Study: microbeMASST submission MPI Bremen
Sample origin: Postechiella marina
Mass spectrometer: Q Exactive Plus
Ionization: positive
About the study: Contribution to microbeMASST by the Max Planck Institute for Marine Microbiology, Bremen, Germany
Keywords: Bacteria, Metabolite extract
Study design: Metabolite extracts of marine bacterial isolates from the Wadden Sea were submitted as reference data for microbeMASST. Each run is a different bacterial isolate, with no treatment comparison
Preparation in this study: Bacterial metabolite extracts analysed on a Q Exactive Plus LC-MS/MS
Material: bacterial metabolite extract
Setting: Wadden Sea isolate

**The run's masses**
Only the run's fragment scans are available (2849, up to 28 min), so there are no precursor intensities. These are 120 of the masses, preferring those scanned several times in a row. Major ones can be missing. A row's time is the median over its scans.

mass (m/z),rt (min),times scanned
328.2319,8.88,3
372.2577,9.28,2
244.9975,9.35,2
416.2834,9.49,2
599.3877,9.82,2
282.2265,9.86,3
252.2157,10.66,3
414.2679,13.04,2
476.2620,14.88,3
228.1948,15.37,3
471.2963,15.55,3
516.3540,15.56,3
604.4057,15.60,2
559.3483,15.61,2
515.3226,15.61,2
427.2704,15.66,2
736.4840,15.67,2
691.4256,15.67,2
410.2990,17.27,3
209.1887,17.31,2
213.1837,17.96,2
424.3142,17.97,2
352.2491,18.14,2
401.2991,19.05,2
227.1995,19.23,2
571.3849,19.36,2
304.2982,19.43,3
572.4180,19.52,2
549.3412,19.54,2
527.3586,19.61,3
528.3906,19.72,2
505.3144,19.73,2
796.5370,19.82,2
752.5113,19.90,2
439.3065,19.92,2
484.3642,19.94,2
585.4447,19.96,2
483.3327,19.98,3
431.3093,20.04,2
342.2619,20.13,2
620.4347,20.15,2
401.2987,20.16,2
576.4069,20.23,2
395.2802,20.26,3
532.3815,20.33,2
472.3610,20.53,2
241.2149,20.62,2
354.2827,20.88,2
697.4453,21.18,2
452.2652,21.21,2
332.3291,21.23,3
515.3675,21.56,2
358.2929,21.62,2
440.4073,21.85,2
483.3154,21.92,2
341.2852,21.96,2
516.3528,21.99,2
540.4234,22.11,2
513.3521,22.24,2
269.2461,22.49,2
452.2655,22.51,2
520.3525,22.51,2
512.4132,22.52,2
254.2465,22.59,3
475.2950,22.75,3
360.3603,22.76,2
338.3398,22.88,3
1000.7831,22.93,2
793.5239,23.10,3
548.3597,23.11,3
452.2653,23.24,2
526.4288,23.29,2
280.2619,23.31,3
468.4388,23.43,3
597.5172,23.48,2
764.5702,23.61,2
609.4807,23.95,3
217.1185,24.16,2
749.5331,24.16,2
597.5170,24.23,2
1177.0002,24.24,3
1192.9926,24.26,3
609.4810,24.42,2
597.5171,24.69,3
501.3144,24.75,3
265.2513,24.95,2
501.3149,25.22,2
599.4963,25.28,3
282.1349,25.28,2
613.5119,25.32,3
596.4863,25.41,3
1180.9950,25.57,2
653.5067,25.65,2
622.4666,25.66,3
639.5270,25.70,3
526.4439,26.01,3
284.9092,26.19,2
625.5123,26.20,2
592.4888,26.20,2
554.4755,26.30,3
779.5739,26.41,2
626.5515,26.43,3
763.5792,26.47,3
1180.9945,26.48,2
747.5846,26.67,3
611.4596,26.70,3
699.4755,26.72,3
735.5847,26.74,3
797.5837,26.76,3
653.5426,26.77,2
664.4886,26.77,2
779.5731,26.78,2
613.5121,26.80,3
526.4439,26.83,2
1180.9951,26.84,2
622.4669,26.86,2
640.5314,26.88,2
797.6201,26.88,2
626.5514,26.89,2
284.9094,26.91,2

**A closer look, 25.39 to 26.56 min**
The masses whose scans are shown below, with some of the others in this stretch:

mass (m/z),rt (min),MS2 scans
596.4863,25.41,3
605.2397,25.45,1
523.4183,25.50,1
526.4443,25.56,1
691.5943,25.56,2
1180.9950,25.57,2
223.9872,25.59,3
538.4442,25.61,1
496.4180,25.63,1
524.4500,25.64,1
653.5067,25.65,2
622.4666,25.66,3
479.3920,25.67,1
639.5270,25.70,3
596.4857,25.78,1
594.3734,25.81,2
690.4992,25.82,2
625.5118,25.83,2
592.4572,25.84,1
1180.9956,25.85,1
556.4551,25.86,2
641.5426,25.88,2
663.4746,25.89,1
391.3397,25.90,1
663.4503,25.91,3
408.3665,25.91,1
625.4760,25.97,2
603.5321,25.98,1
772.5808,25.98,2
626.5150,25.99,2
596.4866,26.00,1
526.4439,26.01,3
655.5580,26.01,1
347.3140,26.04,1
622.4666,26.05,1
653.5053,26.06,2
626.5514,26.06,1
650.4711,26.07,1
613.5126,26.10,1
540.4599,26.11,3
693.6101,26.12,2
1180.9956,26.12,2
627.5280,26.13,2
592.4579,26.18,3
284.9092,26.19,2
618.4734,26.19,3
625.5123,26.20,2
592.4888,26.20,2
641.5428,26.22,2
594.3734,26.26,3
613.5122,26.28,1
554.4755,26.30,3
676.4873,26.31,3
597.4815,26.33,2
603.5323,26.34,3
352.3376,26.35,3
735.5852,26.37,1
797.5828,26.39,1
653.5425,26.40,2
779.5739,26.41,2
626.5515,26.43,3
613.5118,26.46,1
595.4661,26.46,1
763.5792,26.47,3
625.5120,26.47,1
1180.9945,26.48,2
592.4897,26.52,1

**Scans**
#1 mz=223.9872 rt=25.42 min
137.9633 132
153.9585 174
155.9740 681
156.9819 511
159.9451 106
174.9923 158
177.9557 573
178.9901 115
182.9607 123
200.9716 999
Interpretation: Reads as inorganic or metal-containing ion. Estimated probability 0.80.

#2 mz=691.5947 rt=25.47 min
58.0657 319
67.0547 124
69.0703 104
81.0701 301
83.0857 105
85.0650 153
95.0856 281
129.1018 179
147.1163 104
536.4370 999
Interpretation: The ion is C42H79N2O5+. This scan alone may not settle the call. Estimated probability 0.94.
Peaks:
  147.1163: C11H15+
  129.1018: C6H13N2O+
  95.0856: C7H11+
  85.0650: C5H9O+
  83.0857: C6H11+
  81.0701: C6H9+
  69.0703: C5H9+
  67.0547: C5H7+
  58.0657: C3H8N+

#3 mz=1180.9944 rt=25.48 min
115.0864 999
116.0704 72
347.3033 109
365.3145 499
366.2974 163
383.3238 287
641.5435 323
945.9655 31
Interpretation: Low-mass fragments fit 116.0704 C5H10NO2+, 115.0864 C5H11N2O+.

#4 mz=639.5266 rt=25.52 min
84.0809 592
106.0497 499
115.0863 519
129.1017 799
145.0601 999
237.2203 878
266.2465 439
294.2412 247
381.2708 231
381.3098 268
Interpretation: Ion formula probably C37H71N2O6+. This scan alone may not settle the call. Estimated probability 0.74.
Peaks:
  381.3098: C22H41N2O3+
  294.2412: C18H32NO2+
  266.2465: C17H32NO+
  237.2203: C16H29O+
  145.0601: C5H9N2O3+
  129.1017: C6H13N2O+
  115.0863: C5H11N2O+
  106.0497: C3H8NO3+
  84.0809: C5H10N+

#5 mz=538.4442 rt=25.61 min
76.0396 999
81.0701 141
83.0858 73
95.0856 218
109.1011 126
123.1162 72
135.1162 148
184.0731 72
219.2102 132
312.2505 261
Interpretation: [M+H]+ of C32H59NO5; a weak lead is 2-[8-[(Z)-tetradec-9-enoyl]oxyhexadecanoylamino]acetic acid, CCCCC=CCCCCCCCC(=O)OC(CCCCCCCC)CCCCCCC(=O)NCC(=O)O or something close to it. Estimated probability 0.52. Class: Carboxylic acids and derivatives.
Peaks:
  219.2102: C16H27+
  135.1162: C10H15+
  123.1162: C9H15+
  109.1011: C8H13+
  95.0856: C7H11+
  83.0858: C6H11+
  81.0701: C6H9+
  76.0396: C2H6NO2+
Possible structures for C32H59NO5 [M+H]+ (probability):
  2-[8-[(Z)-tetradec-9-enoyl]oxyhexadecanoylamino]acetic acid, CCCCC=CCCCCCCCC(=O)OC(CCCCCCCC)CCCCCCC(=O)NCC(=O)O, p=0.18
  2-[8-[(Z)-hexadec-9-enoyl]oxytetradecanoylamino]acetic acid, CCCCCCC=CCCCCCCCC(=O)OC(CCCCCC)CCCCCCC(=O)NCC(=O)O, p=0.06
  CCCCC=CCCCCCCCC(=O)OC(CCCCCCC)CCCCCCCC(=O)NCC(=O)O (in silico), p=0.04
  none of these, p=0.72

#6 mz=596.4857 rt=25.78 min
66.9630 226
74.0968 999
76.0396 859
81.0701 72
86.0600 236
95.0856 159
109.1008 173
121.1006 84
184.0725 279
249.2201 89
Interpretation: Ion formula probably C35H66NO6+. Estimated probability 0.65.
Peaks:
  249.2201: C17H29O+
  121.1006: C9H13+
  109.1008: C8H13+
  95.0856: C7H11+
  86.0600: C4H8NO+
  81.0701: C6H9+
  76.0396: C2H6NO2+
  74.0968: C4H12N+

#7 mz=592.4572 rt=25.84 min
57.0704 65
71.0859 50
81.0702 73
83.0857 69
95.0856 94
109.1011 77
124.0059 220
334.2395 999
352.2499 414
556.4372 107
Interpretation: [M+H]+ of C32H65NO6S; a weak lead is CC(C)CCCCCCCCCCCC(O)C(CS(=O)(=O)O)NC(=O)C(O)CCCCCCCCCCC(C)C or something close to it. Estimated probability 0.51.
Peaks:
  556.4372: C32H62NO4S+ (loss of 2 H2O)
  352.2499: C17H38NO4S+
  334.2395: C17H36NO3S+
  124.0059: C2H6NO3S+
  109.1011: C8H13+
  95.0856: C7H11+
  83.0857: C6H11+
  81.0702: C6H9+
  71.0859: C5H11+
  57.0704: C4H9+
Possible structures for C32H65NO6S [M+H]+ (probability):
  CC(C)CCCCCCCCCCCC(O)C(CS(=O)(=O)O)NC(=O)C(O)CCCCCCCCCCC(C)C, p=0.35
  CCCCCCCCCCCCCCC(O)C(CS(=O)(=O)O)NC(=O)C(O)CCCCCCCCCCCCC, p=0.12
  none of these, p=0.53

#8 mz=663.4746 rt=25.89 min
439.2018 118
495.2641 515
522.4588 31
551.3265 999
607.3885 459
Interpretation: Ion formula probably C35H69NO8P+. The selected precursor is its M+1 isotope peak.

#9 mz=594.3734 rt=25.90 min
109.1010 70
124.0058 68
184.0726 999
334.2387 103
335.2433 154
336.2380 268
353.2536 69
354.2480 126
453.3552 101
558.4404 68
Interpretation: Ion formula probably C29H57NO9P+. Estimated probability 0.78. Class: Glycerophospholipids.
Peaks:
  453.3552: C27H49O5+
  336.2380: C16H34NO6+
  335.2433: C17H35O6+
  184.0726: C5H15NO4P+
  109.1010: C8H13+

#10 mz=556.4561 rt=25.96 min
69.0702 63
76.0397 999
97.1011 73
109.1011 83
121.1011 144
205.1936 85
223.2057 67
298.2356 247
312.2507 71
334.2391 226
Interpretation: Likely formula C32H61NO6 ([M+H]+, ion C32H62NO6+). Estimated probability 0.78.
Peaks:
  223.2057: C15H27O+
  121.1011: C9H13+
  109.1011: C8H13+
  97.1011: C7H13+
  76.0397: C2H6NO2+
  69.0702: C5H9+
Possible structures for C32H61NO6 [M+H]+ (probability):
  CC(C)CCCCCCCCCC(O)CC(=O)OC(CCCCCCCCCC(C)C)CC(=O)NCC(=O)O (in silico), p=0.13
  none of these, p=0.87

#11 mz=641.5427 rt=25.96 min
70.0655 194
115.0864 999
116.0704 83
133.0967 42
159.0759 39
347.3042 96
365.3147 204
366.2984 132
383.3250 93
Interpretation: Likely formula C37H72N2O6 ([M+H]+, ion C37H73N2O6+). Estimated probability 0.92. Class: Carboxylic acids and derivatives.
Peaks:
  383.3250: C22H43N2O3+
  366.2984: C22H40NO3+
  365.3147: C22H41N2O2+
  347.3042: C22H39N2O+
  133.0967: C5H13N2O2+
  116.0704: C5H10NO2+
  115.0864: C5H11N2O+
  70.0655: C4H8N+
Possible structures for C37H72N2O6 [M+H]+ (probability):
  CC(C)CCCCCCCCCCCC(CC(=O)NC(CCCN)C(=O)O)OC(=O)CC(O)CCCCCCCCCC(C)C (in silico), p=0.12
  CC(C)CCCCCCCCCCCC(O)CC(=O)NC(CCCN)C(=O)OC(CCCCCCCCCC(C)C)CC(=O)O (in silico), p=0.04
  none of these, p=0.84

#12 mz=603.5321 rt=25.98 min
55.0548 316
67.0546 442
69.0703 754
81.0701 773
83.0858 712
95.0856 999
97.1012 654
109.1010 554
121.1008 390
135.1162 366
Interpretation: Likely formula C39H72O5 ([M+H-H2O]+, ion C39H71O4+). Estimated probability 0.94. Class: Glycerolipids.
Peaks:
  135.1162: C10H15+
  121.1008: C9H13+
  109.1010: C8H13+
  97.1012: C7H13+
  95.0856: C7H11+
  83.0858: C6H11+
  81.0701: C6H9+
  69.0703: C5H9+
  67.0546: C5H7+
  55.0548: C4H7+

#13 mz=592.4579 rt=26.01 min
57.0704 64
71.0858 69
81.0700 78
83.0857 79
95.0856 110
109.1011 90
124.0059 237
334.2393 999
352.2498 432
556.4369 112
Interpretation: Likely formula C32H65NO6S ([M+H]+, ion C32H66NO6S+). Estimated probability 0.95. Class: Fatty Acyls.
Peaks:
  556.4369: C32H62NO4S+ (loss of 2 H2O)
  352.2498: C17H38NO4S+
  334.2393: C17H36NO3S+
  124.0059: C2H6NO3S+
  109.1011: C8H13+
  95.0856: C7H11+
  83.0857: C6H11+
  81.0700: C6H9+
  71.0858: C5H11+
  57.0704: C4H9+
Possible structures for C32H65NO6S [M+H]+ (probability):
  CC(C)CCCCCCCCCCCC(O)C(CS(=O)(=O)O)NC(=O)C(O)CCCCCCCCCCC(C)C, p=0.23
  CCCCCCCCCCCCCCC(O)C(CS(=O)(=O)O)NC(=O)C(O)CCCCCCCCCCCCC, p=0.03
  none of these, p=0.74

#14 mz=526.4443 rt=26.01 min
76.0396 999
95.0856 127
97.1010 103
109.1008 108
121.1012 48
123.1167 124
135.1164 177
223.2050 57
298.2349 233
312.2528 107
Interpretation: The ion is C31H60NO5+. Estimated probability 1.00.
Peaks:
  312.2528: C18H34NO3+
  223.2050: C15H27O+
  135.1164: C10H15+
  123.1167: C9H15+
  121.1012: C9H13+
  109.1008: C8H13+
  97.1010: C7H13+
  95.0856: C7H11+
  76.0396: C2H6NO2+

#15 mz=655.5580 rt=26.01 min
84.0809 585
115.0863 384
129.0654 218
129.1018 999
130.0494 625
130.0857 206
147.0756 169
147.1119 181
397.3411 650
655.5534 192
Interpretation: Likely formula C38H74N2O6 ([M+H]+, ion C38H75N2O6+). Estimated probability 0.99. Class: Carboxylic acids and derivatives.
Peaks:
  655.5534: C38H75N2O6+ (precursor)
  397.3411: C23H45N2O3+
  147.1119: C6H15N2O2+
  147.0756: C5H11N2O3+
  130.0857: C6H12NO2+
  130.0494: C5H8NO3+
  129.1018: C6H13N2O+
  129.0654: C5H9N2O2+
  115.0863: C5H11N2O+
  84.0809: C5H10N+

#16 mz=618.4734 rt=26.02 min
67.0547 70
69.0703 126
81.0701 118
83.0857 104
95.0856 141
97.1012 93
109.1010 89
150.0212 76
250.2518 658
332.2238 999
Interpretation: The ion is C34H68NO6S+. Estimated probability 0.99. Class: Fatty Acyls.
Peaks:
  332.2238: C17H34NO3S+
  250.2518: C17H32N+
  150.0212: C4H8NO3S+
  109.1010: C8H13+
  97.1012: C7H13+
  95.0856: C7H11+
  83.0857: C6H11+
  81.0701: C6H9+
  69.0703: C5H9+
  67.0547: C5H7+

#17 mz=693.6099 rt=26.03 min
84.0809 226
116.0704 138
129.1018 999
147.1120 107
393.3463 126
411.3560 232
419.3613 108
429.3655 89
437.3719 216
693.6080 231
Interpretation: Likely formula C42H80N2O5 ([M+H]+, ion C42H81N2O5+). Estimated probability 0.95. Class: Carboxylic acids and derivatives.
Peaks:
  693.6080: C42H81N2O5+ (precursor)
  437.3719: C26H49N2O3+
  419.3613: C26H47N2O2+
  411.3560: C24H47N2O3+
  393.3463: C24H45N2O2+
  147.1120: C6H15N2O2+
  129.1018: C6H13N2O+
  116.0704: C5H10NO2+
  84.0809: C5H10N+
Possible structures for C42H80N2O5 [M+H]+ (probability):
  CCCCCCCCC=CCCCCCCCC(=O)OC(CCCCCCCCCCCCCCC)CC(=O)NC(CCCCN)C(=O)O (in silico), p=0.07
  CCCCCCCCCCCCCCCC(CC(=O)NC(CCCN)C(=O)O)OC(=O)CCCCCCCCCC1CC1CCCCCC, p=0.03
  none of these, p=0.90

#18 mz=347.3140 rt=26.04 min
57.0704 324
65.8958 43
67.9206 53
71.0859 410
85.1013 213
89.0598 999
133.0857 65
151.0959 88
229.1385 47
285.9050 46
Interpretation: [M+H]+ of C20H42O4; probably 2-[2-(2-tetradecoxyethoxy)ethoxy]ethanol, CCCCCCCCCCCCCCOCCOCCOCCO or a near isomer. Estimated probability 0.70. Class: Organooxygen compounds.
Peaks:
  151.0959: C6H15O4+
  85.1013: C6H13+
  71.0859: C5H11+
  57.0704: C4H9+

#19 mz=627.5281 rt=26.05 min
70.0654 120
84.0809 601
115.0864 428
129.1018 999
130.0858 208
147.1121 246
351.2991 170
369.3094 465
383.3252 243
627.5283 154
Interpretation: Likely formula C36H70N2O6 ([M+H]+, ion C36H71N2O6+). Estimated probability 0.98. Class: Carboxylic acids and derivatives.
Peaks:
  627.5283: C36H71N2O6+ (precursor)
  383.3252: C22H43N2O3+
  369.3094: C21H41N2O3+
  351.2991: C21H39N2O2+
  147.1121: C6H15N2O2+
  130.0858: C6H12NO2+
  129.1018: C6H13N2O+
  115.0864: C5H11N2O+
  84.0809: C5H10N+
  70.0654: C4H8N+

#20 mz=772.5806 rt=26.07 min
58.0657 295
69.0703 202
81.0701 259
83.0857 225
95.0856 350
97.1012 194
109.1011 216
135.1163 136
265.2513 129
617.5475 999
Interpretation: Lipid PE 38:2 (C43H82NO8P, [M+H]+); chains and positions are not fixed. Estimated probability 0.97.
Peaks:
  617.5475: C40H73O4+
  265.2513: C18H33O+
  135.1163: C10H15+
  109.1011: C8H13+
  97.1012: C7H13+
  95.0856: C7H11+
  83.0857: C6H11+
  81.0701: C6H9+
  69.0703: C5H9+
  58.0657: C3H8N+

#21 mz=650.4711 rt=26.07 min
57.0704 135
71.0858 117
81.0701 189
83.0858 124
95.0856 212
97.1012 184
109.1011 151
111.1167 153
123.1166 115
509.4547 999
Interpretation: The ion is C34H69NO8P+. Estimated probability 1.00. Class: Glycerophospholipids.
Peaks:
  509.4547: C32H61O4+
  123.1166: C9H15+
  111.1167: C8H15+
  109.1011: C8H13+
  97.1012: C7H13+
  95.0856: C7H11+
  83.0858: C6H11+
  81.0701: C6H9+
  71.0858: C5H11+
  57.0704: C4H9+

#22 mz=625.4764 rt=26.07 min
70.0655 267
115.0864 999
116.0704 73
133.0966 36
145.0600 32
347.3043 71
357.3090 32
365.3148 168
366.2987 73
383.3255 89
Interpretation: Likely formula C35H64N2O7 ([M+H]+, ion C35H65N2O7+). Estimated probability 0.98. Class: Carboxylic acids and derivatives.
Peaks:
  383.3255: C22H43N2O3+
  366.2987: C22H40NO3+
  365.3148: C22H41N2O2+
  347.3043: C22H39N2O+
  116.0704: C5H10NO2+
  115.0864: C5H11N2O+
  70.0655: C4H8N+

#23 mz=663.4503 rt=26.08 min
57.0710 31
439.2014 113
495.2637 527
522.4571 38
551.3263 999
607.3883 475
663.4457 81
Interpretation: [M+H]+ of Tris(2,4-di-tert-butylphenyl)phosphate (C42H63O4P); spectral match. CC(C)(C)c1ccc(OP(=O)(Oc2ccc(C(C)(C)C)cc2C(C)(C)C)Oc2ccc(C(C)(C)C)cc2C(C)(C)C)c(C(C)(C)C)c1. Compound class: Organic phosphoric acids and derivatives.
Peaks:
  663.4457: C42H64O4P+ (precursor)
  607.3883: C38H56O4P+ (loss of C4H8)
  551.3263: C34H48O4P+
  495.2637: C30H40O4P+
  439.2014: C26H32O4P+

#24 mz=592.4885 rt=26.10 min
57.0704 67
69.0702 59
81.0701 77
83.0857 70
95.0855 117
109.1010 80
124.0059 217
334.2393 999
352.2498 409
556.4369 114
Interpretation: Low-mass fragments fit 109.1010 C8H13+, 95.0855 C7H11+, 83.0857 C6H11+, 81.0701 C6H9+, 69.0702 C5H9+, 57.0704 C4H9+.

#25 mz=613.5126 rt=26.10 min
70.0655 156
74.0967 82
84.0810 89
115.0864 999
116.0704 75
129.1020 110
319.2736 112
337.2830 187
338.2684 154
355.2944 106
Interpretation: Likely formula C35H68N2O6 ([M+H]+, ion C35H69N2O6+). Estimated probability 0.97. Class: Carboxylic acids and derivatives.
Peaks:
  355.2944: C20H39N2O3+
  338.2684: C20H36NO3+
  337.2830: C20H37N2O2+
  319.2736: C20H35N2O+
  129.1020: C6H13N2O+
  116.0704: C5H10NO2+
  115.0864: C5H11N2O+
  84.0810: C5H10N+
  74.0967: C4H12N+
  70.0655: C4H8N+
Possible structures for C35H68N2O6 [M+H]+ (probability):
  CC(C)CCCCCCCCCC(O)CC(=O)OC(CCCCCCCCCC(C)C)CC(=O)NC(CCCN)C(=O)O (in silico), p=0.13
  none of these, p=0.87

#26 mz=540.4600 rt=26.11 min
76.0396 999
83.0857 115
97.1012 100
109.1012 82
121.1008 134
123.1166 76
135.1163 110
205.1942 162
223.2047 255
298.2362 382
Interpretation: The ion is C32H62NO5+. Estimated probability 1.00. Class: Carboxylic acids and derivatives.
Peaks:
  298.2362: C17H32NO3+
  223.2047: C15H27O+
  205.1942: C15H25+
  135.1163: C10H15+
  123.1166: C9H15+
  121.1008: C9H13+
  109.1012: C8H13+
  97.1012: C7H13+
  83.0857: C6H11+
  76.0396: C2H6NO2+

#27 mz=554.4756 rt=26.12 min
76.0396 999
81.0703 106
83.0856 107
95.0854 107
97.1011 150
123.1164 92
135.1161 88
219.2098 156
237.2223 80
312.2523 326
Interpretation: The ion is C33H64NO5+. Estimated probability 1.00. Class: Carboxylic acids and derivatives.
Peaks:
  312.2523: C18H34NO3+
  219.2098: C16H27+
  135.1161: C10H15+
  123.1164: C9H15+
  97.1011: C7H13+
  95.0854: C7H11+
  83.0856: C6H11+
  81.0703: C6H9+
  76.0396: C2H6NO2+

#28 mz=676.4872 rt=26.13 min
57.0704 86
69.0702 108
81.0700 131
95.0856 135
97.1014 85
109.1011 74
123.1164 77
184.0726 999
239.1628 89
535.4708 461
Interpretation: The ion is C36H71NO8P+. Estimated probability 1.00. Class: Glycerophospholipids.
Peaks:
  535.4708: C34H63O4+
  239.1628: C14H23O3+
  184.0726: C5H15NO4P+
  123.1164: C9H15+
  109.1011: C8H13+
  97.1014: C7H13+
  95.0856: C7H11+
  81.0700: C6H9+
  69.0702: C5H9+
  57.0704: C4H9+

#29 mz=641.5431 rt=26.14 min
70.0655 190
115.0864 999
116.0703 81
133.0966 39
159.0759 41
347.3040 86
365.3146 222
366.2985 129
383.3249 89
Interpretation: Likely formula C37H72N2O6 ([M+H]+, ion C37H73N2O6+). Estimated probability 0.92. Class: Carboxylic acids and derivatives.
Peaks:
  383.3249: C22H43N2O3+
  366.2985: C22H40NO3+
  365.3146: C22H41N2O2+
  347.3040: C22H39N2O+
  159.0759: C6H11N2O3+
  116.0703: C5H10NO2+
  115.0864: C5H11N2O+
  70.0655: C4H8N+
Possible structures for C37H72N2O6 [M+H]+ (probability):
  CC(C)CCCCCCCCCCCC(CC(=O)NC(CCCN)C(=O)O)OC(=O)CC(O)CCCCCCCCCC(C)C (in silico), p=0.12
  CC(C)CCCCCCCCCCCC(O)CC(=O)NC(CCCN)C(=O)OC(CCCCCCCCCC(C)C)CC(=O)O (in silico), p=0.04
  none of these, p=0.84

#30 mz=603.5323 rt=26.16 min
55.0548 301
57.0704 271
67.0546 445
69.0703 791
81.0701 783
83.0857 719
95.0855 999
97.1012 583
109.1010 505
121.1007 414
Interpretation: Likely formula C39H72O5 ([M+H-H2O]+, ion C39H71O4+). Estimated probability 0.94. Class: Glycerolipids.
Peaks:
  121.1007: C9H13+
  109.1010: C8H13+
  97.1012: C7H13+
  95.0855: C7H11+
  83.0857: C6H11+
  81.0701: C6H9+
  69.0703: C5H9+
  67.0546: C5H7+
  57.0704: C4H9+
  55.0548: C4H7+

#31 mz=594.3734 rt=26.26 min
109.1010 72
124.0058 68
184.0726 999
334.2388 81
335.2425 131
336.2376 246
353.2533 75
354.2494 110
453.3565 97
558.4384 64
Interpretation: Ion formula probably C29H57NO9P+. Estimated probability 0.78. Class: Glycerophospholipids.
Peaks:
  453.3565: C27H49O5+
  336.2376: C16H34NO6+
  335.2425: C17H35O6+
  184.0726: C5H15NO4P+
  109.1010: C8H13+

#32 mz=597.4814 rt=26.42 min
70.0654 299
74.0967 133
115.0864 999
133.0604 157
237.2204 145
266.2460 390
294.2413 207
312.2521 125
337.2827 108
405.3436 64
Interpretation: Likely formula C34H64N2O6 ([M+H]+, ion C34H65N2O6+). Estimated probability 0.72. Class: Carboxylic acids and derivatives. This scan alone may not settle the call.
Peaks:
  312.2521: C18H34NO3+
  294.2413: C18H32NO2+
  237.2204: C16H29O+
  133.0604: C4H9N2O3+
  115.0864: C5H11N2O+
  74.0967: C4H12N+
  70.0654: C4H8N+

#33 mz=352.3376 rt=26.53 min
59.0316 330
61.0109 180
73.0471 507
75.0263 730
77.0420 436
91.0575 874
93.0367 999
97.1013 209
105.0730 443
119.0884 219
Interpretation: Low-mass fragments fit 97.1013 C7H13+.

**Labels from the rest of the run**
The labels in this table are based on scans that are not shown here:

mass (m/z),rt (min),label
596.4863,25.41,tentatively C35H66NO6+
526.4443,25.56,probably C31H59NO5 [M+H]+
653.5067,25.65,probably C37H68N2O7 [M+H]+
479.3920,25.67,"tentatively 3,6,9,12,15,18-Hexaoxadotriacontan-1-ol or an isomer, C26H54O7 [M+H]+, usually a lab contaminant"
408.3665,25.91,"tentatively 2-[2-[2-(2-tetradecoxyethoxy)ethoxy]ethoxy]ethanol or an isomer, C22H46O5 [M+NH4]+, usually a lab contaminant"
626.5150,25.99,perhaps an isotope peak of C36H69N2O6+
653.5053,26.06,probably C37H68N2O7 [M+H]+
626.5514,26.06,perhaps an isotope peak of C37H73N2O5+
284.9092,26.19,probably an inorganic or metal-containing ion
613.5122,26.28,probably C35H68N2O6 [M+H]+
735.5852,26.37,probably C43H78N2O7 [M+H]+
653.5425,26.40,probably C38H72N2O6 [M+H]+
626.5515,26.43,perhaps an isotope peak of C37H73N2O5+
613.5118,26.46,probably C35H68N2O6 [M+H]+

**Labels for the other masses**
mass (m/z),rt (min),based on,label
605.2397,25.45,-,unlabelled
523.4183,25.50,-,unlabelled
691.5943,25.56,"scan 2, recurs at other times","probably C42H79N2O5+ (perhaps background, or a peak's tail)"
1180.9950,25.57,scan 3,unlabelled
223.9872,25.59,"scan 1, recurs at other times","probably an inorganic or metal-containing ion (perhaps background, or a peak's tail)"
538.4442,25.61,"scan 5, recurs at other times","tentatively 2-[8-[(Z)-tetradec-9-enoyl]oxyhexadecanoylamino]acetic acid or an isomer, C32H59NO5 [M+H]+ (perhaps background, or a peak's tail)"
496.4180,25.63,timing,"probably [M+NH4]+ of the molecule that gives 479.3920 (tentatively 3,6,9,12,15,18-Hexaoxadotriacontan-1-ol or an isomer), usually a lab contaminant"
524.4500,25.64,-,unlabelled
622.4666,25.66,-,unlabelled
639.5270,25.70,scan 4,tentatively C37H71N2O6+
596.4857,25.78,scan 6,tentatively C35H66NO6+
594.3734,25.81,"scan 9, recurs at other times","tentatively C29H57NO9P+ (perhaps background, or a peak's tail)"
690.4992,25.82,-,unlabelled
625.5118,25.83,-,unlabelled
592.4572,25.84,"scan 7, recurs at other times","tentatively CC(C)CCCCCCCCCCCC(O)C(CS(=O)(=O)O)NC(=O)C(O)CCCCCCCCCCC(C)C or an isomer, C32H65NO6S [M+H]+ (perhaps background, or a peak's tail)"
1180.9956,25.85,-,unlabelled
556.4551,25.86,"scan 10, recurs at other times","probably C32H61NO6 [M+H]+ (perhaps background, or a peak's tail)"
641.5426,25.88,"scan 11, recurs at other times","probably C37H72N2O6 [M+H]+ (perhaps background, or a peak's tail)"
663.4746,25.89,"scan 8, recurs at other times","perhaps an isotope peak of C35H69NO8P+ (perhaps background, or a peak's tail)"
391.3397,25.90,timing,"probably [M+H]+ of the molecule that gives 408.3665 (C22H46O5), usually a lab contaminant"
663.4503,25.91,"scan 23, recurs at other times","putatively Tris(2,4-di-tert-butylphenyl)phosphate, C42H63O4P [M+H]+, usually a lab contaminant (perhaps background, or a peak's tail)"
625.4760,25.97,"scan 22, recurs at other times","probably C35H64N2O7 [M+H]+ (perhaps background, or a peak's tail)"
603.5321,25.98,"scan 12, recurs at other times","probably C39H72O5 [M+H-H2O]+ (perhaps background, or a peak's tail)"
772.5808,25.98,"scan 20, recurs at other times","PE 38:2, C43H82NO8P [M+H]+ (perhaps background, or a peak's tail)"
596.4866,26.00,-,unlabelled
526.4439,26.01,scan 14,C31H60NO5+
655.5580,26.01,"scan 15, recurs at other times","probably C38H74N2O6 [M+H]+ (perhaps background, or a peak's tail)"
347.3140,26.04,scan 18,"likely 2-[2-(2-tetradecoxyethoxy)ethoxy]ethanol or an isomer, C20H42O4 [M+H]+, usually a lab contaminant"
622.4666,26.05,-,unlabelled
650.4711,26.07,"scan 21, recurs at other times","C34H69NO8P+ (perhaps background, or a peak's tail)"
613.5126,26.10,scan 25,probably C35H68N2O6 [M+H]+
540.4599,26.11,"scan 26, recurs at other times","C32H62NO5+ (perhaps background, or a peak's tail)"
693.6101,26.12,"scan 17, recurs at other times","probably C42H80N2O5 [M+H]+ (perhaps background, or a peak's tail)"
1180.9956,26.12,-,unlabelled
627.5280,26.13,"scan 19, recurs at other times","probably C36H70N2O6 [M+H]+ (perhaps background, or a peak's tail)"
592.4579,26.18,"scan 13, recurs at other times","probably C32H65NO6S [M+H]+ (perhaps background, or a peak's tail)"
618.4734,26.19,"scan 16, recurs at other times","C34H68NO6S+ (perhaps background, or a peak's tail)"
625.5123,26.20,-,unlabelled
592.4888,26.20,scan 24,unlabelled
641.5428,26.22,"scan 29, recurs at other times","probably C37H72N2O6 [M+H]+ (perhaps background, or a peak's tail)"
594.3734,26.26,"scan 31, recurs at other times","tentatively C29H57NO9P+ (perhaps background, or a peak's tail)"
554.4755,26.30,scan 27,C33H64NO5+
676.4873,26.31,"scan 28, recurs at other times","C36H71NO8P+ (perhaps background, or a peak's tail)"
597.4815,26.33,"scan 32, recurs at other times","probably C34H64N2O6 [M+H]+ (perhaps background, or a peak's tail)"
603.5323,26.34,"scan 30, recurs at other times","probably C39H72O5 [M+H-H2O]+ (perhaps background, or a peak's tail)"
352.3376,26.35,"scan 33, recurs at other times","unlabelled (perhaps background, or a peak's tail)"
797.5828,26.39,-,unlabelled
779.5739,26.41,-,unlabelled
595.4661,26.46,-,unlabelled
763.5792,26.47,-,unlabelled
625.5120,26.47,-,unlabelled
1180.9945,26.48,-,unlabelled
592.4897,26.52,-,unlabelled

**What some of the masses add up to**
- At 25.67 min, 2 masses probably come from one molecule, tentatively 3,6,9,12,15,18-Hexaoxadotriacontan-1-ol or an isomer (C26H54O7), usually a lab contaminant: 479.3920 [M+H]+ and 496.4180 [M+NH4]+.
- At 25.91 min, 2 masses probably come from one molecule, tentatively 2-[2-[2-(2-tetradecoxyethoxy)ethoxy]ethoxy]ethanol or an isomer (C22H46O5), usually a lab contaminant: 408.3665 [M+NH4]+ and 391.3397 [M+H]+.